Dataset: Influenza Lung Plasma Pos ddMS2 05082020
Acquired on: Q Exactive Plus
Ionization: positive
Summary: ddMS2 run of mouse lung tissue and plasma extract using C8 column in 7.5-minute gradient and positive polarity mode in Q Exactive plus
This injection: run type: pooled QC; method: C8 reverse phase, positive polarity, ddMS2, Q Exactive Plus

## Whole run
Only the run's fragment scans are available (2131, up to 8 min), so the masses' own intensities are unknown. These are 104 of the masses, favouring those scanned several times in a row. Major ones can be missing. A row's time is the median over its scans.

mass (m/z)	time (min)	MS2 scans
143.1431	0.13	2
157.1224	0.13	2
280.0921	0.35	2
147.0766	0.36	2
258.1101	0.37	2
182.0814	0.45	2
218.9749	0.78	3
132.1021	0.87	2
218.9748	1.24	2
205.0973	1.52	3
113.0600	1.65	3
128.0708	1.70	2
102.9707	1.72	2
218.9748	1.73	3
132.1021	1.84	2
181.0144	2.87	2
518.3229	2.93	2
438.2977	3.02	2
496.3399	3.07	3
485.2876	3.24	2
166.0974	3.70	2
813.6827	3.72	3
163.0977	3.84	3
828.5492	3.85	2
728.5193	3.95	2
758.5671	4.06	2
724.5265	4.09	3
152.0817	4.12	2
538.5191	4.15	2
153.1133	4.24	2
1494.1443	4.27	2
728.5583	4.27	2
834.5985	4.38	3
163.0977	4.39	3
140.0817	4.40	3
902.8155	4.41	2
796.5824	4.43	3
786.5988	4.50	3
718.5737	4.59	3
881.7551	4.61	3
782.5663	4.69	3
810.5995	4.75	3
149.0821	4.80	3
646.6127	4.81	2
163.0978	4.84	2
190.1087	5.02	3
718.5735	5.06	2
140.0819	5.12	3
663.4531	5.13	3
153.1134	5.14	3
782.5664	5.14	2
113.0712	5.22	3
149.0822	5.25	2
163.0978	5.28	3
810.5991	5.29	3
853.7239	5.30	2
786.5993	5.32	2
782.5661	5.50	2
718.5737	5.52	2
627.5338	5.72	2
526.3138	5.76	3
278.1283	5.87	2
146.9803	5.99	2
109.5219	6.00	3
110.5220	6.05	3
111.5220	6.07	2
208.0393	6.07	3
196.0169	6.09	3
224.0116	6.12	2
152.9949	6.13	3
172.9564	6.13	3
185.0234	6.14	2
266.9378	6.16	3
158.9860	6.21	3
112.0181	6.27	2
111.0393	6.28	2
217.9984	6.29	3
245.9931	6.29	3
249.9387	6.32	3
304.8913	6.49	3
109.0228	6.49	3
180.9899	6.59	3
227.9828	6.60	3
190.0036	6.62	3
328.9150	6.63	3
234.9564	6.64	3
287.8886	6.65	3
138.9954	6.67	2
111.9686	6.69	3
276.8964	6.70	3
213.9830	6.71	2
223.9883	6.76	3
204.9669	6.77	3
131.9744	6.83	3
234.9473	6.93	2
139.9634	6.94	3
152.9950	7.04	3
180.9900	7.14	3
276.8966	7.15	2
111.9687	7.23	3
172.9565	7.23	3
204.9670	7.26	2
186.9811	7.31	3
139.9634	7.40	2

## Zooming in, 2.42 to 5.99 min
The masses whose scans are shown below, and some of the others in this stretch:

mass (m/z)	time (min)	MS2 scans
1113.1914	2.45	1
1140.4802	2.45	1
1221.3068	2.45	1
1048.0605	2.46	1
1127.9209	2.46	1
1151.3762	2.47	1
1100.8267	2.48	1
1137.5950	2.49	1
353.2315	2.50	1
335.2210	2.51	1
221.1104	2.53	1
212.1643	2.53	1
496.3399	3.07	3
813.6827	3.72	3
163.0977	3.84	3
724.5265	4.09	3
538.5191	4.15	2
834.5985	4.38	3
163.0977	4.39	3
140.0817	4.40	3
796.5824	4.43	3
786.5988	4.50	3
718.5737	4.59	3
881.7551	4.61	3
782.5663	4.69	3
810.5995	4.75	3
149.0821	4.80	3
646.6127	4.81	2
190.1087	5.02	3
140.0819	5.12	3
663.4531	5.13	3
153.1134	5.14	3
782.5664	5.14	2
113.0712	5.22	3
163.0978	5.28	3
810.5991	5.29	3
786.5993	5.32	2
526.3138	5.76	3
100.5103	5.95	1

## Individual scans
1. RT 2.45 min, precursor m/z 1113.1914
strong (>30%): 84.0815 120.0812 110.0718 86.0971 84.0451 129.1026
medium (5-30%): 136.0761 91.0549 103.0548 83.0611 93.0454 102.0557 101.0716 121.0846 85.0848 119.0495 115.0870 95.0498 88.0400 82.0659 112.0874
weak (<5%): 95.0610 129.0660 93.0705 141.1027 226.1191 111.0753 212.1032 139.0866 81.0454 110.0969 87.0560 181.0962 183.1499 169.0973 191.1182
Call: Fragments with one fitting formula: 120.0812 C8H10N+, 115.0870 C5H11N2O+, 112.0874 C5H10N3+, 110.0718 C5H8N3+, 103.0548 C8H7+, 102.0557 C4H8NO2+, 101.0716 C4H9N2O+, 95.0498 C6H7O+, 93.0454 C5H5N2+, 91.0549 C7H7+, 88.0400 C3H6NO2+, 86.0971 C5H12N+, 84.0815 C5H10N+, 84.0451 C4H6NO+, 83.0611 C4H7N2+, 82.0659 C5H8N+. Often a marker: 120.0812 (phenylalanine immonium), 110.0718 (histidine immonium), 91.0549 (benzyl or tropylium); isomers are possible. No formula scored well. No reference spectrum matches.

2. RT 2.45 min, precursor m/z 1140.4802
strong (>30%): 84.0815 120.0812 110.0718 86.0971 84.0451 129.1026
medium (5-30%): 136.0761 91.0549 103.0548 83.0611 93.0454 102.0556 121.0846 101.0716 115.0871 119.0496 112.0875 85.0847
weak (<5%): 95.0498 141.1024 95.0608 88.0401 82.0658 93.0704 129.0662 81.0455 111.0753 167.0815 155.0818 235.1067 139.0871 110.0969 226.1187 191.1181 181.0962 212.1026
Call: Fragments with one fitting formula: 120.0812 C8H10N+, 115.0871 C5H11N2O+, 112.0875 C5H10N3+, 110.0718 C5H8N3+, 103.0548 C8H7+, 102.0556 C4H8NO2+, 101.0716 C4H9N2O+, 93.0454 C5H5N2+, 91.0549 C7H7+, 86.0971 C5H12N+, 84.0815 C5H10N+, 84.0451 C4H6NO+, 83.0611 C4H7N2+. Often a marker: 120.0812 (phenylalanine immonium), 110.0718 (histidine immonium), 91.0549 (benzyl or tropylium); isomers are possible. No formula scored well. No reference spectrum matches.

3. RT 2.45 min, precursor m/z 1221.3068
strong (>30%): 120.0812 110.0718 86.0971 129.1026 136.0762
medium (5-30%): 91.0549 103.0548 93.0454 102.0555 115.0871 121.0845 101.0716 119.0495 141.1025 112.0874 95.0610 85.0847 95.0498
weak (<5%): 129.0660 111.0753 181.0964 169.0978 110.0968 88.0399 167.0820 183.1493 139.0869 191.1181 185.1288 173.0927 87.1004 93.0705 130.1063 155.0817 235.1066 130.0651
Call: Fragments with one fitting formula: 120.0812 C8H10N+, 115.0871 C5H11N2O+, 112.0874 C5H10N3+, 110.0718 C5H8N3+, 103.0548 C8H7+, 102.0555 C4H8NO2+, 101.0716 C4H9N2O+, 95.0610 C5H7N2+, 95.0498 C6H7O+, 93.0454 C5H5N2+, 91.0549 C7H7+, 86.0971 C5H12N+. Often a marker: 120.0812 (phenylalanine immonium), 110.0718 (histidine immonium), 91.0549 (benzyl or tropylium); isomers are possible. No formula scored well. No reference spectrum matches.

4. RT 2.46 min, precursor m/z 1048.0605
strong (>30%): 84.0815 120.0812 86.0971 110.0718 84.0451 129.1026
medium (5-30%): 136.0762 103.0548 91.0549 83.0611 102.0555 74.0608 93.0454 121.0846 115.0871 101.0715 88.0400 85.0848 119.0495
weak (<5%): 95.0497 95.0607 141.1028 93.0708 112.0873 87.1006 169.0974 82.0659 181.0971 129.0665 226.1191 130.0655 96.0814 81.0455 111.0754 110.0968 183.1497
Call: Fragments with one fitting formula: 120.0812 C8H10N+, 115.0871 C5H11N2O+, 110.0718 C5H8N3+, 103.0548 C8H7+, 102.0555 C4H8NO2+, 101.0715 C4H9N2O+, 93.0454 C5H5N2+, 91.0549 C7H7+, 88.0400 C3H6NO2+, 86.0971 C5H12N+, 84.0815 C5H10N+, 84.0451 C4H6NO+, 83.0611 C4H7N2+, 74.0608 C3H8NO+. Often a marker: 120.0812 (phenylalanine immonium), 110.0718 (histidine immonium), 91.0549 (benzyl or tropylium); isomers are possible. No formula scored well. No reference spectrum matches.

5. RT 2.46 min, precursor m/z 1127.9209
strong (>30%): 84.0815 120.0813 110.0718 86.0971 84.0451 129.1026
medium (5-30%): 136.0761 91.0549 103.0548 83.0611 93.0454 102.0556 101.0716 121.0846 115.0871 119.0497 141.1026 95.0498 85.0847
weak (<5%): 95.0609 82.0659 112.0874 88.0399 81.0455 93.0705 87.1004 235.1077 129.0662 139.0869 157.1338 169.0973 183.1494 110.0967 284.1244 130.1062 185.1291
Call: Fragments with one fitting formula: 120.0813 C8H10N+, 115.0871 C5H11N2O+, 110.0718 C5H8N3+, 103.0548 C8H7+, 102.0556 C4H8NO2+, 101.0716 C4H9N2O+, 95.0498 C6H7O+, 93.0454 C5H5N2+, 91.0549 C7H7+, 86.0971 C5H12N+, 84.0815 C5H10N+, 84.0451 C4H6NO+, 83.0611 C4H7N2+. Often a marker: 120.0813 (phenylalanine immonium), 110.0718 (histidine immonium), 91.0549 (benzyl or tropylium); isomers are possible. No formula scored well. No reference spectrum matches.

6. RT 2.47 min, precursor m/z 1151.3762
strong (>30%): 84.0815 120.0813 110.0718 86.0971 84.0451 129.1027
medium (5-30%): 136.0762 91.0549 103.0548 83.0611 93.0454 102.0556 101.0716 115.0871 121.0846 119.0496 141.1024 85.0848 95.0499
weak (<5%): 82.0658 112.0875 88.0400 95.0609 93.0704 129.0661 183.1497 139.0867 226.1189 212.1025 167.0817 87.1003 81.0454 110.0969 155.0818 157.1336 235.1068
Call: Fragments with one fitting formula: 120.0813 C8H10N+, 115.0871 C5H11N2O+, 110.0718 C5H8N3+, 103.0548 C8H7+, 102.0556 C4H8NO2+, 101.0716 C4H9N2O+, 95.0499 C6H7O+, 93.0454 C5H5N2+, 91.0549 C7H7+, 86.0971 C5H12N+, 84.0815 C5H10N+, 84.0451 C4H6NO+, 83.0611 C4H7N2+. Often a marker: 120.0813 (phenylalanine immonium), 110.0718 (histidine immonium), 91.0549 (benzyl or tropylium); isomers are possible. No formula scored well. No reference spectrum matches.

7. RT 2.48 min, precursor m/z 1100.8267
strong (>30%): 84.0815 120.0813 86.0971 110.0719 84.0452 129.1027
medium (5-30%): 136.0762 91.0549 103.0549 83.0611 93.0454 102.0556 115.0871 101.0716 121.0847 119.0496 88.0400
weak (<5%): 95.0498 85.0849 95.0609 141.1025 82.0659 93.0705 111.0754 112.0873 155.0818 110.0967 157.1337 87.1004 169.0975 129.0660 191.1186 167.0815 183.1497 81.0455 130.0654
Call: Fragments with one fitting formula: 120.0813 C8H10N+, 115.0871 C5H11N2O+, 110.0719 C5H8N3+, 103.0549 C8H7+, 102.0556 C4H8NO2+, 101.0716 C4H9N2O+, 93.0454 C5H5N2+, 91.0549 C7H7+, 88.0400 C3H6NO2+, 86.0971 C5H12N+, 84.0815 C5H10N+, 84.0452 C4H6NO+, 83.0611 C4H7N2+. Often a marker: 120.0813 (phenylalanine immonium), 110.0719 (histidine immonium), 91.0549 (benzyl or tropylium); isomers are possible. No formula scored well. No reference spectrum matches.

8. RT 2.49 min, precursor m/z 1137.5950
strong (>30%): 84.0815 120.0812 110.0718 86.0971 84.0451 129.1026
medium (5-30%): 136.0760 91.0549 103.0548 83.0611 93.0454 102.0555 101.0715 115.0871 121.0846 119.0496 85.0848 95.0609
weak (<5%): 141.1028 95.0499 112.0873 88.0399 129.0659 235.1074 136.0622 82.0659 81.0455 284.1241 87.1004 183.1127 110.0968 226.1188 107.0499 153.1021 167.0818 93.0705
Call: Fragments with one fitting formula: 120.0812 C8H10N+, 115.0871 C5H11N2O+, 110.0718 C5H8N3+, 103.0548 C8H7+, 102.0555 C4H8NO2+, 101.0715 C4H9N2O+, 95.0609 C5H7N2+, 93.0454 C5H5N2+, 91.0549 C7H7+, 86.0971 C5H12N+, 84.0815 C5H10N+, 84.0451 C4H6NO+, 83.0611 C4H7N2+. Often a marker: 120.0812 (phenylalanine immonium), 110.0718 (histidine immonium), 91.0549 (benzyl or tropylium); isomers are possible. No formula scored well. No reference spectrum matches.

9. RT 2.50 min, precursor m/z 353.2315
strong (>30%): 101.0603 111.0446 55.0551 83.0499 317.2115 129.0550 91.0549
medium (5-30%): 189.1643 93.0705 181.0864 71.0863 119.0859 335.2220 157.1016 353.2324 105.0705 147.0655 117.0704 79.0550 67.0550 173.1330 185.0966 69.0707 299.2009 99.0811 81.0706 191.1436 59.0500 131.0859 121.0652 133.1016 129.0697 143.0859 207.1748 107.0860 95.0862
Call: Composition C20H33O5+; not identified further.
Fragment ions:
  353.2324 C20H33O5+ precursor
  335.2220 C20H31O4+ (H2O lost)
  317.2115 C20H29O3+ (2 H2O lost)
  299.2009 C20H27O2+ (3 H2O lost)
  207.1748 C14H23O+
  191.1436 C13H19O+
  189.1643 C14H21+
  185.0966 C13H13O+
  181.0864 C10H13O3+
  173.1330 C13H17+
  157.1016 C12H13+
  147.0655 C6H11O4+
  143.0859 C11H11+
  133.1016 C10H13+
  131.0859 C10H11+
  129.0697 C10H9+
  129.0550 C6H9O3+
  121.0652 C8H9O+
  119.0859 C9H11+
  117.0704 C9H9+
  111.0446 C6H7O2+
  107.0860 C8H11+
  105.0705 C8H9+
  101.0603 C5H9O2+
  99.0811 C6H11O+
  95.0862 C7H11+
  93.0705 C7H9+
  91.0549 C7H7+
  83.0499 C5H7O+
  81.0706 C6H9+
  79.0550 C6H7+
  71.0863 C5H11+
  69.0707 C5H9+
  67.0550 C5H7+
  59.0500 C3H7O+
  55.0551 C4H7+

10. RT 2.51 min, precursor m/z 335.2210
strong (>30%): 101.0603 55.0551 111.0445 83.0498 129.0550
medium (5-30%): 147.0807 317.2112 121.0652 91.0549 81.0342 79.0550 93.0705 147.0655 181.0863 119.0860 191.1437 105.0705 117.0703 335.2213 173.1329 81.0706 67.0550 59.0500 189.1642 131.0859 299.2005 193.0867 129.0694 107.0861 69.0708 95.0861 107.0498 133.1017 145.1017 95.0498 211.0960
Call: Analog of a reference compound (CCC=CCC(O)C=CC1C(O)CC2OC(=CCCCC(=O)O)CC21); mass difference -15.9949, -O. (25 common, 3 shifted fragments) Likely C20H30O4, observed as [M+H]+. Probably one oxygen fewer (a deoxy form); the site is not known. The scaffold is a hypothesis.
Fragment ions:
  335.2213 C20H31O4+ precursor
  181.0863 C10H13O3+
  147.0807 C10H11O+
  147.0655 C6H11O4+
  131.0859 C10H11+
  129.0550 C6H9O3+
  121.0652 C8H9O+
  119.0860 C9H11+
  117.0703 C9H9+
  111.0445 C6H7O2+
  107.0861 C8H11+
  105.0705 C8H9+
  101.0603 C5H9O2+
  95.0861 C7H11+
  95.0498 C6H7O+
  93.0705 C7H9+
  91.0549 C7H7+
  83.0498 C5H7O+
  81.0706 C6H9+
  79.0550 C6H7+
  69.0708 C5H9+
  67.0550 C5H7+
  55.0551 C4H7+

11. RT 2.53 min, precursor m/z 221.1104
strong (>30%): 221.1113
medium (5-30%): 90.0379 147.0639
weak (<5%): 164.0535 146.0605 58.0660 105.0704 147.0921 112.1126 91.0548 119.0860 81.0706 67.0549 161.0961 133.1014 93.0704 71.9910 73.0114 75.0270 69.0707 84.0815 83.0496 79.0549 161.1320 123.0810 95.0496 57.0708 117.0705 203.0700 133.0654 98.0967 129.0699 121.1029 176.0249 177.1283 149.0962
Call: C12H16N2S, seen as [M+H]+; assigned to Xylazine, Cc1cccc(C)c1NC1=NCCCS1.
Fragment ions:
  221.1113 C12H17N2S+ precursor
  164.0535 C9H10NS+ (C3H7N lost)
  147.0921 C9H11N2+ (C3H6S lost)
  133.1014 C10H13+ (C2H4N2S lost)
  119.0860 C9H11+
  117.0705 C9H9+
  112.1126 C7H14N+
  105.0704 C8H9+
  98.0967 C6H12N+
  93.0704 C7H9+
  91.0548 C7H7+
  90.0379 C3H8NS+
  84.0815 C5H10N+
  81.0706 C6H9+
  79.0549 C6H7+
  75.0270 C3H7S+
  73.0114 C3H5S+
  71.9910 C2H2NS+
  69.0707 C5H9+
  67.0549 C5H7+
  58.0660 C3H8N+
  57.0708 C4H9+
Ranked candidates for C12H16N2S [M+H]+:
  Xylazine, Cc1cccc(C)c1NC1=NCCCS1 93%
  something else 7%

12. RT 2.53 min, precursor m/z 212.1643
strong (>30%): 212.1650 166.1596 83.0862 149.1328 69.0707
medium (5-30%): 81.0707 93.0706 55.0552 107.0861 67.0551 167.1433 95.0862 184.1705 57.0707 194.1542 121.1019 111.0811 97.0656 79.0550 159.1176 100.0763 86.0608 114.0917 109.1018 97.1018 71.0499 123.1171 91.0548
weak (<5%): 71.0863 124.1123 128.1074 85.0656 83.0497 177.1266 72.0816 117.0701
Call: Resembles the [M+H-H2O]+ spectrum of Dodecanedioic acid (O=C(O)CCCCCCCCCCC(=O)O, m/z 213.1485); the precursor differs by +HN -O. (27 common, 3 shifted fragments) That gives C12H22NO2+. Probably O replaced by NH (such as acid to amide); the site is not known. The formula is firmer than the structure.
Fragment ions:
  212.1650 C12H22NO2+ precursor
  167.1433 C11H19O+ (CH3NO lost)
  166.1596 C11H20N+ (CH2O2 lost)
  159.1176 C12H15+ (2 H2O + NH3 lost)
  149.1328 C11H17+ (CH5NO2 lost)
  124.1123 C8H14N+ (C4H8O2 lost)
  123.1171 C9H15+ (C3H7NO2 lost)
  121.1019 C9H13+ (C3H9NO2 lost)
  117.0701 C9H9+
  114.0917 C6H12NO+ (C6H10O lost)
  111.0811 C7H11O+
  109.1018 C8H13+
  107.0861 C8H11+
  97.1018 C7H13+
  97.0656 C6H9O+
  95.0862 C7H11+
  93.0706 C7H9+
  91.0548 C7H7+
  85.0656 C5H9O+
  83.0862 C6H11+
  83.0497 C5H7O+
  81.0707 C6H9+
  79.0550 C6H7+
  71.0863 C5H11+
  71.0499 C4H7O+
  69.0707 C5H9+
  67.0551 C5H7+
  57.0707 C4H9+
  55.0552 C4H7+

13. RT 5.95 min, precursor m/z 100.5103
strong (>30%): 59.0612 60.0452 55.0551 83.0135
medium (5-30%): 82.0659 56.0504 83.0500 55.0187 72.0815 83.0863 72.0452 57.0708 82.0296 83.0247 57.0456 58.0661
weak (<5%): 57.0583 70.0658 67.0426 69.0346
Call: No formula scored well. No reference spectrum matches.

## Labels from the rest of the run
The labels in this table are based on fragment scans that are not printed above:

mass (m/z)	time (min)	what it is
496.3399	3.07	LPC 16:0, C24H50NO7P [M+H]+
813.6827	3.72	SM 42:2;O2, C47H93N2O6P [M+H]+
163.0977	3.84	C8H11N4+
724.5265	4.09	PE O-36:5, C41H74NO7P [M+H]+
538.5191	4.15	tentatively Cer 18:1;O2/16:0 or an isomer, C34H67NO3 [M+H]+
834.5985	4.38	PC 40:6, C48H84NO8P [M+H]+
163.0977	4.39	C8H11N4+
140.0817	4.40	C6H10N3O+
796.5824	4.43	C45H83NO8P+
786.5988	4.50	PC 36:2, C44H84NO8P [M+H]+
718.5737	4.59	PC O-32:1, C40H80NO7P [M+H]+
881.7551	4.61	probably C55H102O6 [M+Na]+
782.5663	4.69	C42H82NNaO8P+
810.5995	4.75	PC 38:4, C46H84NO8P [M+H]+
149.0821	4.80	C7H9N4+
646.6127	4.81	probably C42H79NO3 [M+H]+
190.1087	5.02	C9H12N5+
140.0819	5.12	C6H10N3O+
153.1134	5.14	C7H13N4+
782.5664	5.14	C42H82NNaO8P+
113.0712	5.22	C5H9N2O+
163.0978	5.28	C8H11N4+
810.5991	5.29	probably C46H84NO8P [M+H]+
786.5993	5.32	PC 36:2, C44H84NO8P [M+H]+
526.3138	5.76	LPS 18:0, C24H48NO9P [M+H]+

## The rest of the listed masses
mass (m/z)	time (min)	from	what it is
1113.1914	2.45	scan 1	unknown
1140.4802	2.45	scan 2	unknown
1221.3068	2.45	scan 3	unknown
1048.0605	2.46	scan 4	unknown
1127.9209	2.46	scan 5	unknown
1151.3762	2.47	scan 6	unknown
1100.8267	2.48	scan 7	unknown
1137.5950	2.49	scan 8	unknown
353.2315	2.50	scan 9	C20H33O5+
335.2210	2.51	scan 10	probably C20H30O4 [M+H]+
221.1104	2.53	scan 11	Xylazine, C12H16N2S [M+H]+
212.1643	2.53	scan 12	C12H22NO2+
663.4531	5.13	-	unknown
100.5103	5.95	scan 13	unknown